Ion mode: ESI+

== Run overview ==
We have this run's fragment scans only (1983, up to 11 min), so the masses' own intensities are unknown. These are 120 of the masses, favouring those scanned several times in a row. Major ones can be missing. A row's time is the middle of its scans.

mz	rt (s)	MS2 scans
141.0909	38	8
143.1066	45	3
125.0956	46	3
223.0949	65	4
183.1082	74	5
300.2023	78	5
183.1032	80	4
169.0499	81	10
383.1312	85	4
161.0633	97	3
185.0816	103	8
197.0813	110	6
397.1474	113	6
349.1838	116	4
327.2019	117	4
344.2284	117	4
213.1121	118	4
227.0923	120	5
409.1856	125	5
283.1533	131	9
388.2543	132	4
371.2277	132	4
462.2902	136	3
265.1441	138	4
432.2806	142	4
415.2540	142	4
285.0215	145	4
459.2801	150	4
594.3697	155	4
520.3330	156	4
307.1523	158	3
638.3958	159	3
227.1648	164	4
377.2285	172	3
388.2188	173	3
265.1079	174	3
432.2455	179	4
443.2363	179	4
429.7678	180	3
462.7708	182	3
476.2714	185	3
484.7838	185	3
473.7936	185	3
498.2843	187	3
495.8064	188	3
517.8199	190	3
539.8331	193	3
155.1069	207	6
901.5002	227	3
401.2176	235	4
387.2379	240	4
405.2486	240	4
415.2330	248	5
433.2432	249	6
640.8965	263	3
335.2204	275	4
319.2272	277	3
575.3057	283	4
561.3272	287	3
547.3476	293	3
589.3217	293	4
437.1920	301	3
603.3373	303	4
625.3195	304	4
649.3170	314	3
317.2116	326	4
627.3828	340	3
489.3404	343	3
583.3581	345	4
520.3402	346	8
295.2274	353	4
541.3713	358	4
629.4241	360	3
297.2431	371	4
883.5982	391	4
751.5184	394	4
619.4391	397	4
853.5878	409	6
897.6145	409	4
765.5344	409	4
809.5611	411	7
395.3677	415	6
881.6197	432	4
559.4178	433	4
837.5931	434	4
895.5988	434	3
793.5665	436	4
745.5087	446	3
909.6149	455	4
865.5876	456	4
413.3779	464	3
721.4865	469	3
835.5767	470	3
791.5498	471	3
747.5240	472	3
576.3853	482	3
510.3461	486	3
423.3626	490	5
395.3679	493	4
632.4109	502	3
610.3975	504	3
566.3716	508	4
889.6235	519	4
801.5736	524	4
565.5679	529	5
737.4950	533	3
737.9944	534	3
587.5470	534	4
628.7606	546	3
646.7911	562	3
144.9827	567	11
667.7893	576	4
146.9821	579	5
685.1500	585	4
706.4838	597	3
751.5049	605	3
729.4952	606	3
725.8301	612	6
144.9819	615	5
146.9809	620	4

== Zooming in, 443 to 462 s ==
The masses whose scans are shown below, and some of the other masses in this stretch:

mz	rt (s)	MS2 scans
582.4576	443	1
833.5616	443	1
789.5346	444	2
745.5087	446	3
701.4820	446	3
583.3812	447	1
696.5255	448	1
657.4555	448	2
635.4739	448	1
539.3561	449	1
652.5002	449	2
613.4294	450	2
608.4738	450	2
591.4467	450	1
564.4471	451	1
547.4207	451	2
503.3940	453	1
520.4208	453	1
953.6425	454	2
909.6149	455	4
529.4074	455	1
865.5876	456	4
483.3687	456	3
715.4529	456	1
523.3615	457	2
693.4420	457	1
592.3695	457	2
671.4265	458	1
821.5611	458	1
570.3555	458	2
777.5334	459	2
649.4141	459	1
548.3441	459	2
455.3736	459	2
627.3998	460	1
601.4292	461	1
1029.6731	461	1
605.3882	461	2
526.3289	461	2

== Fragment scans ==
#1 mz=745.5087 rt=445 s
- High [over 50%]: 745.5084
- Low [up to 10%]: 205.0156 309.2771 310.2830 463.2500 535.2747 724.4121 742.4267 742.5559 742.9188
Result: Ion formula C38H74NaO12+; adduct and structure open. A better scan would help confirm this.

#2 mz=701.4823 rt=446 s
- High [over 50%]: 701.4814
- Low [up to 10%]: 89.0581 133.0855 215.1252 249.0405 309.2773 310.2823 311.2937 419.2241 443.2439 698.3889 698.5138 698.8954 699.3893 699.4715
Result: Ion formula probably C36H70NaO11+.

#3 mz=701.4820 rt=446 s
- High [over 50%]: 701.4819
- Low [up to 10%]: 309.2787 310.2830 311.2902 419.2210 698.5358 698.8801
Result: Ion formula probably C36H70NaO11+. A better scan would help confirm this.

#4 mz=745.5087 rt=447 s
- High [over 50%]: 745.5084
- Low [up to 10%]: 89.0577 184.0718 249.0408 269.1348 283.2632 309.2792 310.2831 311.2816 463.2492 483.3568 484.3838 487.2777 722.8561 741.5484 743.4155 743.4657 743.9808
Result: Ion formula probably C38H74NaO12+. A better scan would help confirm this.

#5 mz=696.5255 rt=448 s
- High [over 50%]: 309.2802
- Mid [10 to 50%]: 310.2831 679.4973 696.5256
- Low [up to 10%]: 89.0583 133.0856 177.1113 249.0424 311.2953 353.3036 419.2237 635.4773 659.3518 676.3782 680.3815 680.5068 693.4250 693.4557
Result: Ion formula probably C36H74NO11+. This ion alone may not settle the call.

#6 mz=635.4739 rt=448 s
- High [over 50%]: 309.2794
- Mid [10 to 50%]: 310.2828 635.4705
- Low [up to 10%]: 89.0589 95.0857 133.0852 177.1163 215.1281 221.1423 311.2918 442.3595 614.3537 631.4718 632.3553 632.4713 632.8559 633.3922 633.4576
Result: Tentatively CCCCCCCCC=CCCCCCCCC(=O)OCCOCCOCCOCCOCCOCCOCCOCCO or a related isomer (C34H66O10, [M+H]+).
Annotated peaks: m/z 309.2794 C20H37O2+ | m/z 635.4705 precursor

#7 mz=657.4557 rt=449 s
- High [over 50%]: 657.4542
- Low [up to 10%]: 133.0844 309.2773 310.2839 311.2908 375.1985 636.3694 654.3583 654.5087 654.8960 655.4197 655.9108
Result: Comes out with scan 6, and the two masses fit one molecule, C34H66O10, as [M+H]+ there and [M+Na]+ here. That would make the ion C34H66NaO10+.

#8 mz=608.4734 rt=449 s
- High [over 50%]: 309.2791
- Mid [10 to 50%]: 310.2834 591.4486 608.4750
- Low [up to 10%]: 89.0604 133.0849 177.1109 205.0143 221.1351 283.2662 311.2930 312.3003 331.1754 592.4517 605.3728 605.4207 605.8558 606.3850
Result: Ion formula probably C32H66NO9+. This ion alone may not settle the call.
Annotated peaks: m/z 309.2791 C20H37O2+ | m/z 311.2930 C20H39O2+ | m/z 608.4750 precursor

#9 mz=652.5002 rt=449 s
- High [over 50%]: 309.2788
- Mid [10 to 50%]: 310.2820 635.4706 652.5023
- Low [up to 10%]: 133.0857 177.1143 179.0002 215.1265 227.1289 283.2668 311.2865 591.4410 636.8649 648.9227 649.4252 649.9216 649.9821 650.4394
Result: Appears at about the same time as scan 6, and the two masses fit one molecule, C34H66O10, as [M+H]+ there and [M+NH4]+ here. Tentatively CCCCCCCCC=CCCCCCCCC(=O)OCCOCCOCCOCCOCCOCCOCCOCCO or a related isomer (C34H66O10, [M+NH4]+). Class: Fatty Acyls.
Annotated peaks: m/z 309.2788 C20H37O2+ | m/z 635.4706 C34H67O10+ loss of NH3 | m/z 652.5023 precursor

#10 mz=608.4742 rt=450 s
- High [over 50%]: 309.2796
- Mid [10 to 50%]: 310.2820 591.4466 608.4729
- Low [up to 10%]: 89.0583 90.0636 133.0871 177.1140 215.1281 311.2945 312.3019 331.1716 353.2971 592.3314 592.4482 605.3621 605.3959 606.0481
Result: Ion formula probably C32H66NO9+. This ion alone may not settle the call.
Annotated peaks: m/z 309.2796 C20H37O2+ | m/z 311.2945 C20H39O2+ | m/z 591.4466 C32H63O9+ loss of NH3 | m/z 608.4729 precursor

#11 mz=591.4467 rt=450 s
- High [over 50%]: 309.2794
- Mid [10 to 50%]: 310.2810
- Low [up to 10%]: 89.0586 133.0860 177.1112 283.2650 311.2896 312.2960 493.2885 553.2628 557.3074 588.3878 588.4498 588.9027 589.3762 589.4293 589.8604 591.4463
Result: C32H63O9+; most likely C32H62O9 as [M+H]+. No structure assigned. Class: Fatty Acyls.
Candidates for C32H62O9 [M+H]+, with the chance of each: CCCCCCCCC=CCCCCCCCC(=O)OCCOCCOCCOCCOCCOCCOCCO (in silico) (18%) | something else (82%)
Annotated peaks: m/z 309.2794 C20H37O2+ | m/z 591.4463 precursor

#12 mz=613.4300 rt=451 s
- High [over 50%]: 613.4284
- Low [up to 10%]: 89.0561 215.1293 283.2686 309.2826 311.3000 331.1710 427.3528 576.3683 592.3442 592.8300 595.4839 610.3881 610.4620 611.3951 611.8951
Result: Comes out with scan 11, and the two masses fit one molecule, C32H62O9, as [M+H]+ there and [M+Na]+ here. So this ion is probably C32H62NaO9+.

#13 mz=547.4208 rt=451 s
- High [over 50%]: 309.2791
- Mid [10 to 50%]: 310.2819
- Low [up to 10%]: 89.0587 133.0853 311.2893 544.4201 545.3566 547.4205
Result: Tentatively CCCCCCCCC=CCCCCCCCC(=O)OCCOCCOCCOCCOCCOCCO or a related isomer (C30H58O8, [M+H]+). Class: Fatty Acyls.
Annotated peaks: m/z 309.2791 C20H37O2+ | m/z 547.4205 precursor

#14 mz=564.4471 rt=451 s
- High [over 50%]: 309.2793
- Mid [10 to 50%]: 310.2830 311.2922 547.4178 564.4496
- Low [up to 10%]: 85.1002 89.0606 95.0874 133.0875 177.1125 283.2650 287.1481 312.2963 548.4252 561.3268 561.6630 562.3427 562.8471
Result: Appears at about the same time as scan 13, and together they fit one molecule, C30H58O8, as [M+H]+ there and [M+NH4]+ here. The ion is then C30H62NO8+.
Annotated peaks: m/z 309.2793 C20H37O2+ | m/z 547.4178 C30H59O8+ loss of NH3 | m/z 564.4496 precursor

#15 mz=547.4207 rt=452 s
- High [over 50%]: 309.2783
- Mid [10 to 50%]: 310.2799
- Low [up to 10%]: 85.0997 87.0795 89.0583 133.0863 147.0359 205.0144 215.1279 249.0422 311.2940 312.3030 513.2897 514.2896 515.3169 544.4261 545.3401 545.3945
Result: Tentatively CCCCCCCCC=CCCCCCCCC(=O)OCCOCCOCCOCCOCCOCCO or a related isomer (C30H58O8, [M+H]+). Class: Fatty Acyls.
Annotated peaks: m/z 309.2783 C20H37O2+ | m/z 311.2940 C20H39O2+

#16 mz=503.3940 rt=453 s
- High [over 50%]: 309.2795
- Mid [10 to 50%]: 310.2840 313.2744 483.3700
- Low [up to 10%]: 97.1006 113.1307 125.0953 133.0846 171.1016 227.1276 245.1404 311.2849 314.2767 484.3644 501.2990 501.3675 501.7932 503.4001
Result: C28H55O7+; most likely C28H54O7 as [M+H]+. No structure assigned. This ion alone may not settle the call.
Annotated peaks: m/z 227.1276 C12H19O4+ | m/z 309.2795 C20H37O2+ | m/z 313.2744 C19H37O3+

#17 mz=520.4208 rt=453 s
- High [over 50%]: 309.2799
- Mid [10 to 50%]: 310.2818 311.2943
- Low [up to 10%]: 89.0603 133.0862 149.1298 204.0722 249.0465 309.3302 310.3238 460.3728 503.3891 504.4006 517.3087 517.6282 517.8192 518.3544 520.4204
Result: Elutes with scan 16, and the two masses fit one molecule, C28H54O7, as [M+H]+ there and [M+NH4]+ here. The ion is then C28H58NO7+.

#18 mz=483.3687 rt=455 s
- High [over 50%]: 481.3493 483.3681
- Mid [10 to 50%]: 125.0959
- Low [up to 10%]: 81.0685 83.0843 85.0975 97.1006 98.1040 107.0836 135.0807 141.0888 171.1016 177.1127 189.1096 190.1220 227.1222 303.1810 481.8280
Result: Ion formula probably C28H51O6+. A better scan would help confirm this.

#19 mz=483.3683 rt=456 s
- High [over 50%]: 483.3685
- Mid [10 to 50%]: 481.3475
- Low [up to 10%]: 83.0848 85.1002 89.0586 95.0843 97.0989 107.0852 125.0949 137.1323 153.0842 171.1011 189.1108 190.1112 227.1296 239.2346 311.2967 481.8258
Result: Ion formula probably C28H51O6+. A better scan would help confirm this.

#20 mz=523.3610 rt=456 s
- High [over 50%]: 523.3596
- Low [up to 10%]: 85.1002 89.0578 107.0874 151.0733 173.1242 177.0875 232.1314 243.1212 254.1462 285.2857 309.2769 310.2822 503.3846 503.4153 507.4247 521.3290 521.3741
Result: Ion formula probably C28H52NaO7+. A better scan would help confirm this.

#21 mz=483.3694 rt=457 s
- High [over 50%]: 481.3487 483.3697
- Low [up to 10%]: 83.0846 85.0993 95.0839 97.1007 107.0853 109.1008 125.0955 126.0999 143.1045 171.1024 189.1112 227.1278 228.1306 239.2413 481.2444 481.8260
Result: Ion formula probably C28H51O6+. A better scan would help confirm this.

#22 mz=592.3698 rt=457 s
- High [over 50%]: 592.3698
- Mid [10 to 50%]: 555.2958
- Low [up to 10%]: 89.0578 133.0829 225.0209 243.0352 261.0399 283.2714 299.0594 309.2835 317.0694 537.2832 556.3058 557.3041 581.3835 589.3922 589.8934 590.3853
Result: Ion formula probably C29H54NO11+. This spectrum alone may not be enough to confirm it.

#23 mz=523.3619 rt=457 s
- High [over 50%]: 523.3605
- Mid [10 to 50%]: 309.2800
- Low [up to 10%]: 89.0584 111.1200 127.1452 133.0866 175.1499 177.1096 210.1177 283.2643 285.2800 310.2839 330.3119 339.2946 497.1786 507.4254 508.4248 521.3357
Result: Ion formula probably C28H52NaO7+. A better scan would help confirm this.

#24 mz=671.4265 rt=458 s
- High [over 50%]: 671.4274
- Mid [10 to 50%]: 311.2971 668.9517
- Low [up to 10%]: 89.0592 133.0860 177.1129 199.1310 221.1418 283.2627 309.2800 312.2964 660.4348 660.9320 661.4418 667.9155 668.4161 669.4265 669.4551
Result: Fragments with one fitting formula: 133.0860 C6H13O3+, 89.0592 C4H9O2+.

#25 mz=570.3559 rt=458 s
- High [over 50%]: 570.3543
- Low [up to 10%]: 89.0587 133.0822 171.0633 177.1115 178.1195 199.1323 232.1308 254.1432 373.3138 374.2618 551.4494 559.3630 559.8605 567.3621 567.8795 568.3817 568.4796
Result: Ion formula probably C30H53NO7P+.

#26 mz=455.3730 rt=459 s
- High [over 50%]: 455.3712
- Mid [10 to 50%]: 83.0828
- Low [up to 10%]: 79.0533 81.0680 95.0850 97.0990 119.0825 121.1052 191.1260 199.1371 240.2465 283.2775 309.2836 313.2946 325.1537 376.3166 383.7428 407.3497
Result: Ion formula probably C27H51O5+. This ion alone may not settle the call.

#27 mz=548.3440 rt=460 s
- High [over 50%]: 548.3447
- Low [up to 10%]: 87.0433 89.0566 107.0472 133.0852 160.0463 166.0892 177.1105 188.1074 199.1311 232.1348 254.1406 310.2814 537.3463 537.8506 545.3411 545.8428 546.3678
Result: Fragments with one fitting formula: 87.0433 C4H7O2+.

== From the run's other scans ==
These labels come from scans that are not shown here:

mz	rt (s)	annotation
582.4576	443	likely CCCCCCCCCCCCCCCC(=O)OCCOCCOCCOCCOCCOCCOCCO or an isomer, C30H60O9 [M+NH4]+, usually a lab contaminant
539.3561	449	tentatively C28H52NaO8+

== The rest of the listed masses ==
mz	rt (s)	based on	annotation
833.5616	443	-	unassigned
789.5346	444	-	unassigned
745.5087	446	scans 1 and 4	probably C38H74NaO12+
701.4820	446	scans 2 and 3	tentatively C36H70NaO11+
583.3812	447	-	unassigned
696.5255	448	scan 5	tentatively C36H74NO11+, in a PEG-type series, so probably a contaminant
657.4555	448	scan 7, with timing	probably [M+Na]+ of the molecule that gives 635.4739 (C34H66O10), usually a lab contaminant
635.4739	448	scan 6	tentatively CCCCCCCCC=CCCCCCCCC(=O)OCCOCCOCCOCCOCCOCCOCCOCCO or an isomer, C34H66O10 [M+H]+, usually a lab contaminant
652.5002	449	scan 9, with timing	probably [M+NH4]+ of the molecule that gives 635.4739 (C34H66O10), usually a lab contaminant
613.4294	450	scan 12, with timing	probably [M+Na]+ of the molecule that gives 591.4467 (C32H62O9)
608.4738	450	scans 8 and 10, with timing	probably [M+NH4]+ of the molecule that gives 591.4467 (C32H62O9)
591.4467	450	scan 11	probably C32H62O9 [M+H]+
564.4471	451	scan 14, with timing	probably [M+NH4]+ of the molecule that gives 547.4207 (tentatively CCCCCCCCC=CCCCCCCCC(=O)OCCOCCOCCOCCOCCOCCO or an isomer), usually a lab contaminant
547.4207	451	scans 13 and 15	tentatively CCCCCCCCC=CCCCCCCCC(=O)OCCOCCOCCOCCOCCOCCO or an isomer, C30H58O8 [M+H]+, usually a lab contaminant
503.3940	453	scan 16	probably C28H54O7 [M+H]+
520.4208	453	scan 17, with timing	probably [M+NH4]+ of the molecule that gives 503.3940 (C28H54O7)
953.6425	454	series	probably an ethoxylated polymer, in a series 44.026 Da apart in neutral mass
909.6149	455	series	probably an ethoxylated polymer, in a series 44.026 Da apart in neutral mass
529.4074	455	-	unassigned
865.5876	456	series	probably an ethoxylated polymer, in a series 44.026 Da apart in neutral mass
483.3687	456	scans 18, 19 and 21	tentatively C28H51O6+
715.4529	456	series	probably an ethoxylated polymer, in a series 44.026 Da apart in neutral mass
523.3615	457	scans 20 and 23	tentatively C28H52NaO7+
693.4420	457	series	probably an ethoxylated polymer, in a series 44.026 Da apart in neutral mass
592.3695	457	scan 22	tentatively C29H54NO11+
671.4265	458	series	probably an ethoxylated polymer, in a series 44.026 Da apart in neutral mass
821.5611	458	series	probably an ethoxylated polymer, in a series 44.026 Da apart in neutral mass
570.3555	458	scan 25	tentatively C30H53NO7P+
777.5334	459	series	probably an ethoxylated polymer, in a series 44.026 Da apart in neutral mass
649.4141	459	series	probably an ethoxylated polymer, in a series 44.026 Da apart in neutral mass
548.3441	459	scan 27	unassigned
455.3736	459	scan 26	tentatively C27H51O5+
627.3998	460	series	probably an ethoxylated polymer, in a series 44.026 Da apart in neutral mass
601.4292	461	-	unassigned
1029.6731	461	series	probably an ethoxylated polymer, in a series 44.026 Da apart in neutral mass
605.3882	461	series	probably an ethoxylated polymer, in a series 44.026 Da apart in neutral mass
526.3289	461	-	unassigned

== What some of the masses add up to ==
- At 448 s, 3 masses probably come from one molecule, tentatively CCCCCCCCC=CCCCCCCCC(=O)OCCOCCOCCOCCOCCOCCOCCOCCO or an isomer (C34H66O10), usually a lab contaminant: 635.4739 [M+H]+, 657.4555 [M+Na]+ and 652.5002 [M+NH4]+.
- At 450 s, 3 masses probably come from one molecule, C32H62O9: 591.4467 [M+H]+, 613.4294 [M+Na]+ and 608.4738 [M+NH4]+.
- At 451 s, 2 masses probably come from one molecule, tentatively CCCCCCCCC=CCCCCCCCC(=O)OCCOCCOCCOCCOCCOCCO or an isomer (C30H58O8), usually a lab contaminant: 547.4207 [M+H]+ and 564.4471 [M+NH4]+.
- At 453 s, 2 masses probably come from one molecule, C28H54O7: 503.3940 [M+H]+ and 520.4208 [M+NH4]+.